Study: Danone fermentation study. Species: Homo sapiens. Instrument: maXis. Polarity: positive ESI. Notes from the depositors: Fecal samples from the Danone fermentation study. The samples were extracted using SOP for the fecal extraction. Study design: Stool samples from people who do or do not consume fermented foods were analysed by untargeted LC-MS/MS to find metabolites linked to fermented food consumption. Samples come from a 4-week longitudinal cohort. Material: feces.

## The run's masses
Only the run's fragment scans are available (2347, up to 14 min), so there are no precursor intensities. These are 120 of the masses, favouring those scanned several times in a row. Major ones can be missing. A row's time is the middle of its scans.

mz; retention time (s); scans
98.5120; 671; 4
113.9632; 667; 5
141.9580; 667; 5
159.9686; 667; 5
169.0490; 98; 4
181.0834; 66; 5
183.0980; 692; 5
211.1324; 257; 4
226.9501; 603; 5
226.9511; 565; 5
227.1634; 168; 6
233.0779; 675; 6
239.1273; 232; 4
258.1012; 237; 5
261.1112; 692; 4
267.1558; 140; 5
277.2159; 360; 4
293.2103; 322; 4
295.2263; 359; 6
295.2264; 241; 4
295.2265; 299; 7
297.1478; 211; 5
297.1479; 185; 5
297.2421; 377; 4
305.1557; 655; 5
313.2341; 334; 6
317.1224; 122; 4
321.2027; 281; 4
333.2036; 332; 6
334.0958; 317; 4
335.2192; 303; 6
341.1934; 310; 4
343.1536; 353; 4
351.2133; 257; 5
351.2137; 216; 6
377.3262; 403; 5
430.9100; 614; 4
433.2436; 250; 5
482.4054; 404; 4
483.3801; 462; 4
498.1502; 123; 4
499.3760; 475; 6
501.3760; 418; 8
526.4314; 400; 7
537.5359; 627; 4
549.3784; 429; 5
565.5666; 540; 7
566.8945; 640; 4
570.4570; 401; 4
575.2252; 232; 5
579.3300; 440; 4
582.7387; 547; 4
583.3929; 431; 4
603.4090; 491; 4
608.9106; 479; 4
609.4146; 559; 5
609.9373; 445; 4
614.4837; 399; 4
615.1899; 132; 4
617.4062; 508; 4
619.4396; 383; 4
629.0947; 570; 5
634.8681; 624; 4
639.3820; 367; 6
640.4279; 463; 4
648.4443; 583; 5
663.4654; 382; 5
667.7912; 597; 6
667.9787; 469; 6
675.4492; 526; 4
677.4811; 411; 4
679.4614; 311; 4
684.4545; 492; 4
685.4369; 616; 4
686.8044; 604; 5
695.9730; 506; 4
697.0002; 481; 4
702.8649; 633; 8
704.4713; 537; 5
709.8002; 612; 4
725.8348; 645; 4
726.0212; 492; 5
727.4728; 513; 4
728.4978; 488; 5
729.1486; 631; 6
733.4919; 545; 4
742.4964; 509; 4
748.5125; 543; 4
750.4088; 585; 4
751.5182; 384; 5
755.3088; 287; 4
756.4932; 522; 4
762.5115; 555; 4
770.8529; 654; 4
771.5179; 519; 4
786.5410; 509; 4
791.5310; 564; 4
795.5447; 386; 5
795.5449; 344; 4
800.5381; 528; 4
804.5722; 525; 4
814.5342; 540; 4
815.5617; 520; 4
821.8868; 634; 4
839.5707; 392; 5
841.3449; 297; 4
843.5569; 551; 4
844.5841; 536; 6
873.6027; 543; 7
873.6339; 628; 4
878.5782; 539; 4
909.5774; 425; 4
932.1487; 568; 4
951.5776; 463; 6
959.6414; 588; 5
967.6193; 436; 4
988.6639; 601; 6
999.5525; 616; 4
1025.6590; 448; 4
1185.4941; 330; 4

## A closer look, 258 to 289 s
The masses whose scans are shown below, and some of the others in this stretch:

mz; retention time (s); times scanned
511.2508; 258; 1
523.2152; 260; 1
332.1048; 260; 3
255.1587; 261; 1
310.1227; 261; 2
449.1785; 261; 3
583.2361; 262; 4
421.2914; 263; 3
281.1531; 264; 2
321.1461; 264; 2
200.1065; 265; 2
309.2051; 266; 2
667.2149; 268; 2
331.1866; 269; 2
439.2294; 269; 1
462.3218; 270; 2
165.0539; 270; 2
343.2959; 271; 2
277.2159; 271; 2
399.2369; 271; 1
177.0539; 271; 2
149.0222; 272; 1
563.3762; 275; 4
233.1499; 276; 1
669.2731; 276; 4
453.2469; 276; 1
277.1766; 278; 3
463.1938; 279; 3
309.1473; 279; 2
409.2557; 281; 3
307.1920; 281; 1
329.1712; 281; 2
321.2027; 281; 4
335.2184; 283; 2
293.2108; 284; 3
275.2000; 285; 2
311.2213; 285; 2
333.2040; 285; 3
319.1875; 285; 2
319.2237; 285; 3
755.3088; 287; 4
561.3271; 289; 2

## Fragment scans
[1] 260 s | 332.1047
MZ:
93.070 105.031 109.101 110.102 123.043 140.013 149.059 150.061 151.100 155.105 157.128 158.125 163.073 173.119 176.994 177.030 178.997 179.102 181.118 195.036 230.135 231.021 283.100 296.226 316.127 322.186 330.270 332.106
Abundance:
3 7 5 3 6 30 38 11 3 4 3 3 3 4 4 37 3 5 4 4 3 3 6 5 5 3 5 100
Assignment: By mass alone: 109.101 C8H13+, 93.070 C7H9+. No confident formula. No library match.

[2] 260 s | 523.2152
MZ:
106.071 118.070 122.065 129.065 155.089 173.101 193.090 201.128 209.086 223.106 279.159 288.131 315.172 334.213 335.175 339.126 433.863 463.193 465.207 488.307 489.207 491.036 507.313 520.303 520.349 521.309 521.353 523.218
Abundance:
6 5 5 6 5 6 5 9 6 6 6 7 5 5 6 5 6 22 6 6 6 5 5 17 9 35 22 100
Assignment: Precursor loses C2H4O2 to 463.193. No confident formula. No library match.

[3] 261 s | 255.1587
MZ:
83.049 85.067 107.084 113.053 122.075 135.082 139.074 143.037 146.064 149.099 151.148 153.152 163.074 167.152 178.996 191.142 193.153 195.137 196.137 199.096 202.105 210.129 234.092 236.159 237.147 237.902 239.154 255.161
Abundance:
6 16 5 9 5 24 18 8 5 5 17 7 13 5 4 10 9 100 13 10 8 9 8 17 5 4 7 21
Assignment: Best ion formula, uncertain: C14H23O4+.
Annotated peaks:
83.049 = C5H7O+ (loss of C9H16O3)
139.074 = C8H11O2+ (loss of C6H12O2)
151.148 = C11H19+ (loss of C3H4O4)
191.142 = C13H19O+ (loss of CH2O2 + H2O)
195.137 = C12H19O2+ (loss of C2H4O2)
199.096 = C10H15O4+ (loss of C4H8)
237.147 = C14H21O3+ (loss of H2O)
255.161 = C14H23O4+ (precursor)

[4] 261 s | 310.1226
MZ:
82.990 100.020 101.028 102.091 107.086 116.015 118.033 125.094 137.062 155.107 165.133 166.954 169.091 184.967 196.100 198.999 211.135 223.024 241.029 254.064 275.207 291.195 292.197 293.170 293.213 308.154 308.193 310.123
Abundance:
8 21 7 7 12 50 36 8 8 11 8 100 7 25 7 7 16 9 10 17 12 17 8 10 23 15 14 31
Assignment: Best ion formula, uncertain: C12H25NO4PS+. This scan alone may not settle the call.

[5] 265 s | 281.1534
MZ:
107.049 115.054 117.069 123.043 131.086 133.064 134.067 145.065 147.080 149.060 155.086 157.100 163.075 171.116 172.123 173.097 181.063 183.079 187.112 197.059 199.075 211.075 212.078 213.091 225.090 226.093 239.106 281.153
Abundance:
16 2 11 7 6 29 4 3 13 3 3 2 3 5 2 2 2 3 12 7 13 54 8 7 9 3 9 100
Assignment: Best ion formula, uncertain: C19H21O2+.
Annotated peaks:
107.049 = C7H7O+ (loss of C12H14O)
115.054 = C9H7+ (loss of C10H14O2)
117.069 = C9H9+ (loss of C10H12O2)
131.086 = C10H11+ (loss of C9H10O2)
133.064 = C9H9O+ (loss of C10H12O)
145.065 = C10H9O+ (loss of C9H12O)
147.080 = C10H11O+ (loss of C9H10O)
149.060 = C9H9O2+ (loss of C10H12)
163.075 = C10H11O2+ (loss of C9H10)
171.116 = C13H15+ (loss of C6H6O2)
181.063 = C13H9O+ (loss of C6H12O)
183.079 = C13H11O+ (loss of C6H10O)
187.112 = C13H15O+ (loss of C6H6O)
197.059 = C13H9O2+ (loss of C6H12)
199.075 = C13H11O2+ (loss of C6H10)
211.075 = C14H11O2+ (loss of C5H10)
213.091 = C14H13O2+ (loss of C5H8)
225.090 = C15H13O2+ (loss of C4H8)
239.106 = C16H15O2+ (loss of C3H6)
281.153 = C19H21O2+ (precursor)

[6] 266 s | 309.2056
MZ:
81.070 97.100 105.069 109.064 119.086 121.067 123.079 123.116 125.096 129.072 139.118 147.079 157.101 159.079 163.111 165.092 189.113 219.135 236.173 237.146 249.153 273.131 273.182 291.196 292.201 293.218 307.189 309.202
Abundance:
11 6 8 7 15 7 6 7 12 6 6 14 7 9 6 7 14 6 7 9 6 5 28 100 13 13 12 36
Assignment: Ion formula C18H29O4+; adduct and structure open.
Ranked candidates for C18H28O4 [M+H]+:
C=CCC1OC2OC3(C)CCC4C(C)CCC(C1C)C24OO3: 20%
other: 80%
Annotated peaks:
81.070 = C6H9+
105.069 = C8H9+
109.064 = C7H9O+
123.079 = C8H11O+ (loss of C10H18O3)
123.116 = C9H15+ (loss of C9H14O4)
125.096 = C8H13O+ (loss of C10H16O3)
157.101 = C12H13+
159.079 = C11H11O+
163.111 = C11H15O+ (loss of C7H14O3)
291.196 = C18H27O3+ (loss of H2O)
309.202 = C18H29O4+ (precursor)

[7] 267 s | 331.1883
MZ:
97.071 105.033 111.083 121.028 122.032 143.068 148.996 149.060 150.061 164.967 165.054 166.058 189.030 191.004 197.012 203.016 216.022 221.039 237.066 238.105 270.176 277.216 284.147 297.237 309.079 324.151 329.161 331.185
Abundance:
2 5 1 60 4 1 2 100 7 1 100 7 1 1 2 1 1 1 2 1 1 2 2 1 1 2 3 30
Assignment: Best ion formula, uncertain: C18H28NaO4+. This scan alone may not settle the call.
Annotated peaks:
105.033 = C7H5O+
121.028 = C7H5O2+
149.060 = C9H9O2+ (loss of C9H19NaO2)
165.054 = C9H9O3+ (loss of C9H19NaO)
331.185 = C18H28NaO4+ (precursor)

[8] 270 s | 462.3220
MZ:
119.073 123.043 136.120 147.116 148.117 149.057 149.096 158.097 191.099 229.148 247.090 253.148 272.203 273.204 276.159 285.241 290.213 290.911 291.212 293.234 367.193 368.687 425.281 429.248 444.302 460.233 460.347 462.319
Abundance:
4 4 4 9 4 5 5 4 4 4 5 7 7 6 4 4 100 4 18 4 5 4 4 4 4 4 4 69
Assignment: Best ion formula, uncertain: C27H44NO5+. This scan alone may not settle the call.

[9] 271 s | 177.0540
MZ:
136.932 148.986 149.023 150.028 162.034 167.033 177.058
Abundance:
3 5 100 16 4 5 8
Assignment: Ion formula C10H9O3+; adduct and structure open. This scan alone may not settle the call.
Ranked candidates for C10H10O4 [M+H-H2O]+:
Monoethyl phthalate, CCOC(=O)c1ccccc1C(=O)O: 29%
other: 71%
Annotated peaks:
149.023 = C8H5O3+ (loss of C2H4)

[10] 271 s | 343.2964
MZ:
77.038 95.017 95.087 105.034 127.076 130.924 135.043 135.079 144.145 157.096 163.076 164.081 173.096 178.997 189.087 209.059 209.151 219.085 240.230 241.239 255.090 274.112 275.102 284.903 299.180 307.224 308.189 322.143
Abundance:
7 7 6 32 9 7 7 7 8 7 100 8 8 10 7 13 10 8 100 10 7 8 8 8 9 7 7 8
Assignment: Best ion formula, uncertain: C19H39N2O3+. Likely class: Carboxylic acids and derivatives.
Annotated peaks:
77.038 = C6H5+
105.034 = C7H5O+
135.043 = C8H7O2+
173.096 = C12H13O+
240.230 = C15H30NO+ (loss of C4H9NO2)

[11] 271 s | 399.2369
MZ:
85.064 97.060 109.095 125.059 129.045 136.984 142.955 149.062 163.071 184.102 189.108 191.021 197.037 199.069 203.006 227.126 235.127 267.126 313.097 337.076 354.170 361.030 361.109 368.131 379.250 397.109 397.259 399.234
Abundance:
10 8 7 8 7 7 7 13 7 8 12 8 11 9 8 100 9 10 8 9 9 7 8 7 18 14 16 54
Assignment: By mass alone: 125.059 C7H9O2+. No confident formula. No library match.

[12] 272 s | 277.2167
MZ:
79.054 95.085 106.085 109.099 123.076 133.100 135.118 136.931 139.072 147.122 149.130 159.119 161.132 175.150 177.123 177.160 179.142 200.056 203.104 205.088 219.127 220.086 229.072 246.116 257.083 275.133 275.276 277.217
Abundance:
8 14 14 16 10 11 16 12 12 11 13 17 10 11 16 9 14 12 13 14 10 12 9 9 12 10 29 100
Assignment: Best ion formula, uncertain: C18H29O2+.

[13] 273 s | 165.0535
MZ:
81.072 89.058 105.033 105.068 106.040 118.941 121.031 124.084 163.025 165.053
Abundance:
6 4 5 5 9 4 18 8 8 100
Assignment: Ion formula C9H9O3+; adduct and structure open. This scan alone may not settle the call.

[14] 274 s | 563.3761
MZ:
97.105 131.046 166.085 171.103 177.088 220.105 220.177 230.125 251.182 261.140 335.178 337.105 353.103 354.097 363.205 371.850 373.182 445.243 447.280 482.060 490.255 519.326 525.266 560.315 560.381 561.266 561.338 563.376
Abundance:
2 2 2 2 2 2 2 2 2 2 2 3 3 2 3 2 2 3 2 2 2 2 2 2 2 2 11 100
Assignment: Ion formula C27H56NaO10+; adduct and structure open. Another ion of the same compound would help confirm this.

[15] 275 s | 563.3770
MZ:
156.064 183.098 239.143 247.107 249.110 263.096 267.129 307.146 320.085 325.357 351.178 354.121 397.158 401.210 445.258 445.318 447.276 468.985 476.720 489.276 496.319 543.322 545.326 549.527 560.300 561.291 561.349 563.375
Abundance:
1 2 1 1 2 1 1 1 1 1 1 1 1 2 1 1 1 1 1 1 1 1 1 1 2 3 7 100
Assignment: Ion formula C27H56NaO10+; adduct and structure open. Another ion of the same compound would help confirm this.

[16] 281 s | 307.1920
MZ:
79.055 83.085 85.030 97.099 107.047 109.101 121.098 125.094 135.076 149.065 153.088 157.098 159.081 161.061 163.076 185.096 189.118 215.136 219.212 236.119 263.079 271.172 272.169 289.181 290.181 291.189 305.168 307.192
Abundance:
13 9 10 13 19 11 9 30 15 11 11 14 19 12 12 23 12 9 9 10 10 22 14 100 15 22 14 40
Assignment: Ion formula C18H27O4+; adduct and structure open. This scan alone may not settle the call.

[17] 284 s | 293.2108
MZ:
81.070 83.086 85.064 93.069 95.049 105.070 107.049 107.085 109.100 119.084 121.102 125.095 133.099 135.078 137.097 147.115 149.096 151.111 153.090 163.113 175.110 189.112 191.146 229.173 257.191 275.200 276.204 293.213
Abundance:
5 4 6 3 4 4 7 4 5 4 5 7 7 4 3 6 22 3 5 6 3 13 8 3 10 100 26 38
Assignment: Ion formula C18H29O3+; adduct and structure open.
Annotated peaks:
81.070 = C6H9+
85.064 = C5H9O+
107.049 = C7H7O+ (loss of C11H22O2)
107.085 = C8H11+ (loss of C10H18O3)
121.102 = C9H13+ (loss of C9H16O3)
125.095 = C8H13O+ (loss of C10H16O2)
149.096 = C10H13O+ (loss of C8H16O2)
153.090 = C9H13O2+ (loss of C9H16O)
275.200 = C18H27O2+ (loss of H2O)
293.213 = C18H29O3+ (precursor)

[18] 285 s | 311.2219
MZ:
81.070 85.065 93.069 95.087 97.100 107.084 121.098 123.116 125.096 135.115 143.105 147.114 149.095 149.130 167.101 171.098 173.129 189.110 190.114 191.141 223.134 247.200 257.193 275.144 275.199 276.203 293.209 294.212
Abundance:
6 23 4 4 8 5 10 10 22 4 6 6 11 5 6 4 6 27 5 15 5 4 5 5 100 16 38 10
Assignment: Ion formula C18H31O4+; adduct and structure open. Another ion of the same compound would help confirm this.
Annotated peaks:
81.070 = C6H9+
85.065 = C5H9O+
97.100 = C7H13+
123.116 = C9H15+ (loss of C9H16O4)
125.096 = C8H13O+ (loss of C10H18O3)
143.105 = C8H15O2+ (loss of C10H16O2)
275.199 = C18H27O2+ (loss of 2 H2O)
293.209 = C18H29O3+ (loss of H2O)

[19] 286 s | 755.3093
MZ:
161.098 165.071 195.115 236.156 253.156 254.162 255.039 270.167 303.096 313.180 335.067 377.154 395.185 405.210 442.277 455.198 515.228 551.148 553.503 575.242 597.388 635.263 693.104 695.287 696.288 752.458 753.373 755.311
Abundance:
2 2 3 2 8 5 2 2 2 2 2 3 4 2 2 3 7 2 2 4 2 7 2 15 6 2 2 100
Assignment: Ion formula C34H52NaO17+; adduct and structure open. Likely class: Prenol lipids.
Annotated peaks:
195.115 = C15H15+
236.156 = C18H20+•
253.156 = C16H22NaO+
254.162 = C16H23NaO+•
313.180 = C20H25O3+
377.154 = C27H21O2+
395.185 = C24H27O5+
515.228 = C19H40NaO14+
575.242 = C28H40NaO11+ (loss of C6H12O6)
635.263 = C30H44NaO13+ (loss of C4H8O4)
695.287 = C32H48NaO15+ (loss of C2H4O2)
755.311 = C34H52NaO17+ (precursor)

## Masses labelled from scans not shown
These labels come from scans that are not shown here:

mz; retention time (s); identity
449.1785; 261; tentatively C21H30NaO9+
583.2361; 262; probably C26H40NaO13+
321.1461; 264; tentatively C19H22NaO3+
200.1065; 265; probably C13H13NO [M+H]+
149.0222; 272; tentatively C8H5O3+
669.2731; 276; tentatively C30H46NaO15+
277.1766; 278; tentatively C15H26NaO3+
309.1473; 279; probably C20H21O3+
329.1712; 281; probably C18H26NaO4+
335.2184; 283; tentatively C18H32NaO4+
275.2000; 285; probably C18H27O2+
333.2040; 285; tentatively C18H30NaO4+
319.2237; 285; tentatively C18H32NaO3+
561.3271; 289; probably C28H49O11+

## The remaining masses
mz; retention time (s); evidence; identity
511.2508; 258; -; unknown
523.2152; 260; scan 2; unknown
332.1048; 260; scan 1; unknown
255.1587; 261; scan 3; tentatively C14H23O4+
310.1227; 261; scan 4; tentatively C12H25NO4PS+
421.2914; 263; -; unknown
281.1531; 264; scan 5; tentatively C19H21O2+
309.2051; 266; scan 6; C18H29O4+
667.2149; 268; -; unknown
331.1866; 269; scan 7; tentatively C18H28NaO4+
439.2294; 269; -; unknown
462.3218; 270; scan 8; tentatively C27H44NO5+
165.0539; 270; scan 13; probably C9H9O3+
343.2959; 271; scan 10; tentatively C19H39N2O3+
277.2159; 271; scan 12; tentatively C18H29O2+
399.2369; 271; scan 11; unknown
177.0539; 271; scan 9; probably C10H9O3+
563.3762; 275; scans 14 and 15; probably C27H56NaO10+
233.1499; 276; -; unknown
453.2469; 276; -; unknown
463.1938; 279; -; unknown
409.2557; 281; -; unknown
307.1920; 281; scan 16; probably C18H27O4+
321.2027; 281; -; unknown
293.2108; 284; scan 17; C18H29O3+
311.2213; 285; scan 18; probably C18H31O4+
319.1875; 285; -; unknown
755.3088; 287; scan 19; C34H52NaO17+